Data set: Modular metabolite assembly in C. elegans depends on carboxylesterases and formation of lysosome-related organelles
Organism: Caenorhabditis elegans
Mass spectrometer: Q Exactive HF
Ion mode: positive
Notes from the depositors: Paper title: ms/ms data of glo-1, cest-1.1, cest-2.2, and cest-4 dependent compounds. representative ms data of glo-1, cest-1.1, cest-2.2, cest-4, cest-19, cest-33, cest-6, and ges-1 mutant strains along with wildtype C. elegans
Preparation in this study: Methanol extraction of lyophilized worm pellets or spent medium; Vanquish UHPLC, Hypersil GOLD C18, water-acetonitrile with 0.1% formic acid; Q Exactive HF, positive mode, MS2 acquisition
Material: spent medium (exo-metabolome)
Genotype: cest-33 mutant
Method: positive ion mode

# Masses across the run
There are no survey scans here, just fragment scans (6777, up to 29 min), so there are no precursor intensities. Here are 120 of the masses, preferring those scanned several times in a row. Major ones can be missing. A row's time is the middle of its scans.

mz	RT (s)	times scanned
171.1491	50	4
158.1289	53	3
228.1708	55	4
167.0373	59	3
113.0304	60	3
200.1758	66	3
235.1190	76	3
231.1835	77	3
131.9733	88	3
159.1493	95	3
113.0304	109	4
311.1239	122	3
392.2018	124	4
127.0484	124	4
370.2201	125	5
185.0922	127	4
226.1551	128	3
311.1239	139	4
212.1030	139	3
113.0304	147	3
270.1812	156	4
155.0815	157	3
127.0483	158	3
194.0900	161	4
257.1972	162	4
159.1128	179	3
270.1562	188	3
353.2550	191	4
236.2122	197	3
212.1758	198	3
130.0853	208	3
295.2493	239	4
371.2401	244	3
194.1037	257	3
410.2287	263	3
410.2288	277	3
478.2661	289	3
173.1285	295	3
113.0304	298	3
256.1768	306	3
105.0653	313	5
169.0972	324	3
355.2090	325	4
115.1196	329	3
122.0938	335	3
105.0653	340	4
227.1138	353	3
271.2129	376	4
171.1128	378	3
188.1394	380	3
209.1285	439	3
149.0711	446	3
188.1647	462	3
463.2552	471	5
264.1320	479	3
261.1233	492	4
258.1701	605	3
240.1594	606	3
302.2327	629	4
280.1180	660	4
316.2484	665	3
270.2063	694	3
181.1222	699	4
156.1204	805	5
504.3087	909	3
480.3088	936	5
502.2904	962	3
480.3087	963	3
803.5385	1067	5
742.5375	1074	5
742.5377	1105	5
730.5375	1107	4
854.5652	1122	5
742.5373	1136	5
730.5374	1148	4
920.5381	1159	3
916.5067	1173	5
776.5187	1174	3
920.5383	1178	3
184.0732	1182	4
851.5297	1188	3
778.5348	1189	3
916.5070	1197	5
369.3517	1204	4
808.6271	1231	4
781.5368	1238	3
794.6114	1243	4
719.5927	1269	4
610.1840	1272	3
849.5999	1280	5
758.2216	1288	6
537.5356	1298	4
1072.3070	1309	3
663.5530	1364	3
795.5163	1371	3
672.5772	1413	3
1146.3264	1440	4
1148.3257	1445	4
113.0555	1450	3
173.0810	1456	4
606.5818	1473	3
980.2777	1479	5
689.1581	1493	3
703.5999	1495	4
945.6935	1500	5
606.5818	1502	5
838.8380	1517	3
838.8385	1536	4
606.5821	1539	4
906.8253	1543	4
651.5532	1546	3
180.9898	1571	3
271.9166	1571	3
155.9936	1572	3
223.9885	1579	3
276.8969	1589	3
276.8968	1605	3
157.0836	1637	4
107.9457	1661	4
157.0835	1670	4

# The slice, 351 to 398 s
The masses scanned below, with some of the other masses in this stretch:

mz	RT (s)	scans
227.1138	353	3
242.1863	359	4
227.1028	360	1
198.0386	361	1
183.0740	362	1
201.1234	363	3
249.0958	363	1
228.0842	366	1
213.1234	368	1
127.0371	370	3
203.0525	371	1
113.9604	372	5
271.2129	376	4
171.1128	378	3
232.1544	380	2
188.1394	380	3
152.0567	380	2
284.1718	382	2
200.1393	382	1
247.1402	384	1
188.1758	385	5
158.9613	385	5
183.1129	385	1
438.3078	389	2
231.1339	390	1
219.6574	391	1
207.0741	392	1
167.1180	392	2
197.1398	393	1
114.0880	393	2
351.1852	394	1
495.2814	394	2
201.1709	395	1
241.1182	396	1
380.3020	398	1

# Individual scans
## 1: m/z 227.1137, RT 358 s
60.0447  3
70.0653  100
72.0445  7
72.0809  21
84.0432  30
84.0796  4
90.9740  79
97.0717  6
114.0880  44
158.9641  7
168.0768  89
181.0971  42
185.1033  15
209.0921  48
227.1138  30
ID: Ion C9H15N4O3+, likely [M+H]+ of C9H14N4O3; structure open. Estimated probability 0.97.
Annotated peaks:
  70.0653: C4H8N+
  72.0445: C3H6NO+
  72.0809: C4H10N+
  84.0432: C4H6NO+
  84.0796: C5H10N+
  168.0768: C7H10N3O2+ (loss of C2H5NO)
  185.1033: C7H13N4O2+ (loss of C2H2O)
  227.1138: precursor

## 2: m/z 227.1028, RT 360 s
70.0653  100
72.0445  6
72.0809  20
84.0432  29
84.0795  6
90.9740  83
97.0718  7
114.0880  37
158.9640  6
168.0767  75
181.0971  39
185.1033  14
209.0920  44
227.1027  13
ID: [M+H]+ of C10H14N2O4; a weak lead is Cyclo(Pro-Glu), O=C(O)CCC1NC(=O)C2CCCN2C1=O or something close to it. Estimated probability 0.50. Class: Carboxylic acids and derivatives.
Annotated peaks:
  70.0653: C4H8N+
  72.0445: C3H6NO+
  72.0809: C4H10N+
  84.0432: C4H6NO+
  84.0795: C5H10N+
  168.0767: C9H12O3+•
  181.0971: C9H13N2O2+ (loss of CH2O2)
  209.0920: C10H13N2O3+ (loss of H2O)
  227.1027: precursor
Candidates for C10H14N2O4 [M+H]+, with the chance of each:
  0.39 Cyclo(Pro-Glu), O=C(O)CCC1NC(=O)C2CCCN2C1=O
  0.61 not listed

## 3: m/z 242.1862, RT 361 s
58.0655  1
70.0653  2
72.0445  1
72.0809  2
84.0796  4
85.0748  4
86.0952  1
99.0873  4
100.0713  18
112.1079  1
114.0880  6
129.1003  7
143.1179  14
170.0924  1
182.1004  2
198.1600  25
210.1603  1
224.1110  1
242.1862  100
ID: Ion formula probably C12H24N3O2+. This ion alone may not settle the call. Estimated probability 0.60.
Annotated peaks:
  70.0653: C4H8N+
  72.0445: C3H6NO+
  72.0809: C4H10N+
  84.0796: C5H10N+
  85.0748: C4H9N2+
  86.0952: C5H12N+
  143.1179: C7H15N2O+ (loss of C5H9NO)
  198.1600: C10H20N3O+ (loss of C2H4O)
  242.1862: precursor

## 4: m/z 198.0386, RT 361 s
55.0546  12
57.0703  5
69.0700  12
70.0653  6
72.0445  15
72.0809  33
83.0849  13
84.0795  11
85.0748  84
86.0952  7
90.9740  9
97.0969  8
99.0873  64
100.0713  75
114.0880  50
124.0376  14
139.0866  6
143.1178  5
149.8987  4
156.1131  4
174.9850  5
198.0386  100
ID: Mass differences fit C2H2O3 to 124.0376. Fragments with one fitting formula: 72.0445 C3H6NO+, 70.0653 C4H8N+.

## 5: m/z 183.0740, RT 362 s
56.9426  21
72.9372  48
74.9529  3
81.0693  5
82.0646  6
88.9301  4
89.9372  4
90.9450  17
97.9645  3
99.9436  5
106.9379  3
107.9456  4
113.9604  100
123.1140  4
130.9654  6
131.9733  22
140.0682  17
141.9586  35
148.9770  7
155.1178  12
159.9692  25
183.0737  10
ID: Reads as inorganic or metal-containing ion. Estimated probability 0.80.

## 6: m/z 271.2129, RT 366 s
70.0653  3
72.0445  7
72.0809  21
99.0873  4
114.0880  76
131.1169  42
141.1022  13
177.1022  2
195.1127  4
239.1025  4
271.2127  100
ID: Ion C13H27N4O2+, likely [M+H]+ of C13H26N4O2; structure open.

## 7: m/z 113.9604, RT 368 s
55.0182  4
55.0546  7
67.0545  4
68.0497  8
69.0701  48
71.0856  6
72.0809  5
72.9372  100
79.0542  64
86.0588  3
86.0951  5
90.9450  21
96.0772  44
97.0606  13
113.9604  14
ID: Not annotated.

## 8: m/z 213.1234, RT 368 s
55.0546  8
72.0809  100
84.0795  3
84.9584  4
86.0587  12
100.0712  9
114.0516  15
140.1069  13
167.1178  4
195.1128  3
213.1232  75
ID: Ion C10H17N2O3+, likely [M+H]+ of C10H16N2O3; structure open. Estimated probability 0.76. Class: Carboxylic acids and derivatives.
Annotated peaks:
  55.0546: C4H7+
  72.0809: C4H10N+
  140.1069: C8H14NO+ (loss of C2H3NO2)
  213.1232: precursor
Candidates for C10H16N2O3 [M+H]+, with the chance of each:
  0.18 CC(C)C1NC(=O)C2C(O)CCN2C1=O
  0.11 staphyloamide B, CC(C)C1NC(=O)C2(O)CCCN2C1=O
  0.10 CC(C)C1NC(=O)C2CC(O)CN2C1=O
  0.61 not listed

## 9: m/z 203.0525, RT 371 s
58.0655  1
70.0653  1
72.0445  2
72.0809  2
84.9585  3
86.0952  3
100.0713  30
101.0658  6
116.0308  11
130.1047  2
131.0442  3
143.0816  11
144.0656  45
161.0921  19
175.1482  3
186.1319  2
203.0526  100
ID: Ion formula probably C6H12NaO6+. This spectrum alone may not be enough to confirm it.

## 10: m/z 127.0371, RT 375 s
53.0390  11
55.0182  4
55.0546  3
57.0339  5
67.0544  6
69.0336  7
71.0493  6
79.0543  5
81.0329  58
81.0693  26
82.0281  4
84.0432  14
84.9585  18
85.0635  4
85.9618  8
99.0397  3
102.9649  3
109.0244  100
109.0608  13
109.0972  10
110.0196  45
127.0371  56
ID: Fragments with one fitting formula: 81.0329 C5H5O+, 79.0543 C6H7+, 71.0493 C4H7O+.

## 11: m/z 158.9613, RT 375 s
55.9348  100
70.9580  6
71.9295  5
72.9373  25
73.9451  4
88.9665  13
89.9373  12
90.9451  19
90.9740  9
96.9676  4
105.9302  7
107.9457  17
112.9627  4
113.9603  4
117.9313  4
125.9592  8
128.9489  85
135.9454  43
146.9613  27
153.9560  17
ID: Reads as salt cluster ion. Estimated probability 0.80.

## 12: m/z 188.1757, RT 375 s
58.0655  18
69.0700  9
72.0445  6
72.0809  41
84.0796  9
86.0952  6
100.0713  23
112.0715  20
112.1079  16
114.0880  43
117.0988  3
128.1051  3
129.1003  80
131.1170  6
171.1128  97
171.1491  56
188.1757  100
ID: [M+H]+ of C9H21N3O; best candidate, uncertain: N8-Acetylspermidine, CC(=O)NCCCCNCCCN. Some main peaks are unassigned, so the spectrum may be mixed.

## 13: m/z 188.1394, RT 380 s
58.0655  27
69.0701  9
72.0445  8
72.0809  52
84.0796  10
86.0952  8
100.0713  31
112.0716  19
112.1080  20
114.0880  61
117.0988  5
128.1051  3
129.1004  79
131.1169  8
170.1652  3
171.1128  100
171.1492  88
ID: Ion C8H18N3O2+, likely [M+H]+ of C8H17N3O2; structure open.

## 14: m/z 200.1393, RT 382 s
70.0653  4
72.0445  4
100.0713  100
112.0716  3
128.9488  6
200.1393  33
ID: Ion formula probably C9H18N3O2+. This ion alone may not settle the call. Some main peaks are unassigned, so the spectrum may be mixed.

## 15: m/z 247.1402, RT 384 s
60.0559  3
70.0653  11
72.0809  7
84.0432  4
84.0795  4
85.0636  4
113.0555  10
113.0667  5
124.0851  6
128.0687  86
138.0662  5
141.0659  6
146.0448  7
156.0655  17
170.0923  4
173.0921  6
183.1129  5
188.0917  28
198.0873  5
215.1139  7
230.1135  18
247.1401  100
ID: Ion C9H19N4O4+, likely [M+H]+ of C9H18N4O4; structure open. Estimated probability 0.98. Class: Carboxylic acids and derivatives.
Annotated peaks:
  70.0653: C4H8N+
  72.0809: C4H10N+
  84.0432: C4H6NO+
  84.0795: C5H10N+
  138.0662: C6H8N3O+
  141.0659: C6H9N2O2+
  146.0448: C5H8NO4+
  156.0655: C7H10NO3+ (loss of C2H9N3O)
  170.0923: C7H12N3O2+ (loss of C2H7NO2)
  173.0921: C7H13N2O3+ (loss of C2H6N2O)
  188.0917: C8H14NO4+ (loss of CH5N3)
  198.0873: C8H12N3O3+
  215.1139: C8H15N4O3+ (loss of CH4O)
  230.1135: C9H16N3O4+ (loss of NH3)
  247.1401: precursor

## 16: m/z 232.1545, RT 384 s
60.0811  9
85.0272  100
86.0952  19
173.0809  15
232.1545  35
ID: acylcarnitine; CAR 4:0; C11H21NO4; [M+H]+.
Annotated peaks:
  60.0811: C3H10N+
  85.0272: C4H5O2+
  86.0952: C5H12N+
  173.0809: C8H13O4+ (loss of C3H9N)
  232.1545: precursor

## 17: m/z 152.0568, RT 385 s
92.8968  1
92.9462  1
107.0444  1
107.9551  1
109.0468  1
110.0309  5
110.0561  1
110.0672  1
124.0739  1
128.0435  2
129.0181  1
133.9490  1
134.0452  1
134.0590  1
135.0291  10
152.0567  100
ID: Ion formula probably C5H6N5O+. This spectrum alone may not be enough to confirm it. Estimated probability 0.83.
Annotated peaks:
  134.0452: C5H4N5+ (loss of H2O)
  135.0291: C5H3N4O+ (loss of NH3)
  152.0567: precursor

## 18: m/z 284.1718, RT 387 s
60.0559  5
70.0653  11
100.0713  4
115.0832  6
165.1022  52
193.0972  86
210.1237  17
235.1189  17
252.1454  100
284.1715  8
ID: Ion C12H22N5O3+, likely [M+H]+ of C12H21N5O3; structure open. Estimated probability 0.89. Class: Carboxylic acids and derivatives.
Annotated peaks:
  70.0653: C4H8N+
  165.1022: C9H13N2O+
  193.0972: C10H13N2O2+ (loss of C2H9N3O)
  210.1237: C10H16N3O2+ (loss of C2H6N2O)
  235.1189: C11H15N4O2+
  252.1454: C11H18N5O2+ (loss of CH4O)
  284.1715: precursor

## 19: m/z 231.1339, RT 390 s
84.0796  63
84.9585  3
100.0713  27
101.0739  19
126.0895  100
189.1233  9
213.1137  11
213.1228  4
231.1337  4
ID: Ion formula probably C10H19N2O4+. This ion alone may not settle the call. Some main peaks are unassigned, so the spectrum may be mixed.

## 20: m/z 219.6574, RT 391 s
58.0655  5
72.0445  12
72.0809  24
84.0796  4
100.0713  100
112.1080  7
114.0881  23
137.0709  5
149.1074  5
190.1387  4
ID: Unassigned.

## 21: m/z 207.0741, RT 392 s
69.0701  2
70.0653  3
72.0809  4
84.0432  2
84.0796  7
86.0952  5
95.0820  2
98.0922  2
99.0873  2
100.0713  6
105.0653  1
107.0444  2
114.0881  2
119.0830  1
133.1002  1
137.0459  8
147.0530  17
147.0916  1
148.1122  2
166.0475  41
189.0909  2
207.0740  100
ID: Ion formula probably C8H12N2NaO3+. Estimated probability 0.51.
Annotated peaks:
  70.0653: C4H8N+
  72.0809: C4H10N+
  84.0432: C4H6NO+
  84.0796: C5H10N+
  86.0952: C5H12N+
  107.0444: C2H7N2O3+
  137.0459: C7H7NO2+•
  147.0530: C6H8N2NaO+ (loss of C2H4O2)
  166.0475: C6H9NNaO3+ (loss of C2H3N)
  207.0740: precursor

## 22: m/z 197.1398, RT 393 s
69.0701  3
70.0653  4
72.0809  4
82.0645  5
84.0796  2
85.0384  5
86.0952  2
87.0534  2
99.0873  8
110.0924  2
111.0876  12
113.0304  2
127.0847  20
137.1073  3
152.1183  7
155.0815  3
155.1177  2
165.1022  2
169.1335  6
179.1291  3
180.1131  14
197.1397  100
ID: Ion formula C9H17N4O+; adduct and structure open.

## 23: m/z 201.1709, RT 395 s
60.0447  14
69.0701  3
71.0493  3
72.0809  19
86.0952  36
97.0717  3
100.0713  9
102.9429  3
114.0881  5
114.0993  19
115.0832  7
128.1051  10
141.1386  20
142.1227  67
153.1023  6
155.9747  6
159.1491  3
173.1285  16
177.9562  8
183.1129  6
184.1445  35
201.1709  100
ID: Ion formula probably C9H21N4O+. This spectrum alone may not be enough to confirm it. Estimated probability 0.84.
Annotated peaks:
  60.0447: C2H6NO+
  69.0701: C5H9+
  71.0493: C4H7O+
  72.0809: C4H10N+
  86.0952: C5H12N+
  141.1386: C8H17N2+ (loss of CH4N2O)
  142.1227: C8H16NO+ (loss of CH5N3)
  159.1491: C8H19N2O+ (loss of CH2N2)
  184.1445: C9H18N3O+ (loss of NH3)
  201.1709: precursor
Candidates for C9H20N4O [M+H]+, with the chance of each:
  0.15 N-[4-(diaminomethylideneamino)butyl]butanamide, CCCC(=O)NCCCCNC(=N)N
  0.85 not listed

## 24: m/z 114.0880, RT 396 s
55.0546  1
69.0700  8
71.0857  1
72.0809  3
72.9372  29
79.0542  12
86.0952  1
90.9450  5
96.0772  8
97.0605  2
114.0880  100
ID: Mass differences fit H2O to 96.0772.

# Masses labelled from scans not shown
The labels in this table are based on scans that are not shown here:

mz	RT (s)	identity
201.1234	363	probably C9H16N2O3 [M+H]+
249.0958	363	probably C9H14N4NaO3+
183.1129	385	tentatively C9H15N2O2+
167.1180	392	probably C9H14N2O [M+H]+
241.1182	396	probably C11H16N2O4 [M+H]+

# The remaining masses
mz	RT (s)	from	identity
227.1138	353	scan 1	probably C9H14N4O3 [M+H]+
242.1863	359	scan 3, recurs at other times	tentatively C12H24N3O2+ (perhaps background, or a peak's tail)
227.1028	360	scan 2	tentatively Cyclo(Pro-Glu) or an isomer, C10H14N2O4 [M+H]+
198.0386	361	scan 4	unlabelled
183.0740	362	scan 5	probably an inorganic or metal-containing ion
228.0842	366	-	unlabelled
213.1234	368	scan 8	probably C10H16N2O3 [M+H]+
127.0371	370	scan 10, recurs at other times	unlabelled (perhaps background, or a peak's tail)
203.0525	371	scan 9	tentatively C6H12NaO6+
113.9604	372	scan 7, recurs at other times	unlabelled (perhaps background, or a peak's tail)
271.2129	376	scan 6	probably C13H26N4O2 [M+H]+
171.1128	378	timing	probably [M+H-NH3]+ of the molecule that gives 188.1394 (C8H17N3O2)
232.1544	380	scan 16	CAR 4:0, C11H21NO4 [M+H]+
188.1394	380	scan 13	probably C8H17N3O2 [M+H]+
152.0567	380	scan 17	tentatively C5H6N5O+
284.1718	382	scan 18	probably C12H21N5O3 [M+H]+
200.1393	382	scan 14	tentatively C9H18N3O2+ (the spectrum may be mixed)
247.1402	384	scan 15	probably C9H18N4O4 [M+H]+
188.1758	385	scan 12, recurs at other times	tentatively N8-Acetylspermidine, C9H21N3O [M+H]+ (the spectrum may be mixed) (perhaps background, or a peak's tail)
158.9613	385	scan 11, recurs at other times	probably a salt cluster ion (perhaps background, or a peak's tail)
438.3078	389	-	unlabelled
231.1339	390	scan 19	tentatively C10H19N2O4+ (the spectrum may be mixed)
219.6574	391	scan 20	unlabelled
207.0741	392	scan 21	tentatively C8H12N2NaO3+
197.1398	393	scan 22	probably C9H17N4O+
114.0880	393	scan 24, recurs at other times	unlabelled (perhaps background, or a peak's tail)
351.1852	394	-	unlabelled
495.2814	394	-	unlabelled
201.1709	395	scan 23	tentatively C9H21N4O+
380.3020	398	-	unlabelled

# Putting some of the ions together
- At 380 s, 2 masses probably come from one molecule, C8H17N3O2: 188.1394 [M+H]+ and 171.1128 [M+H-NH3]+.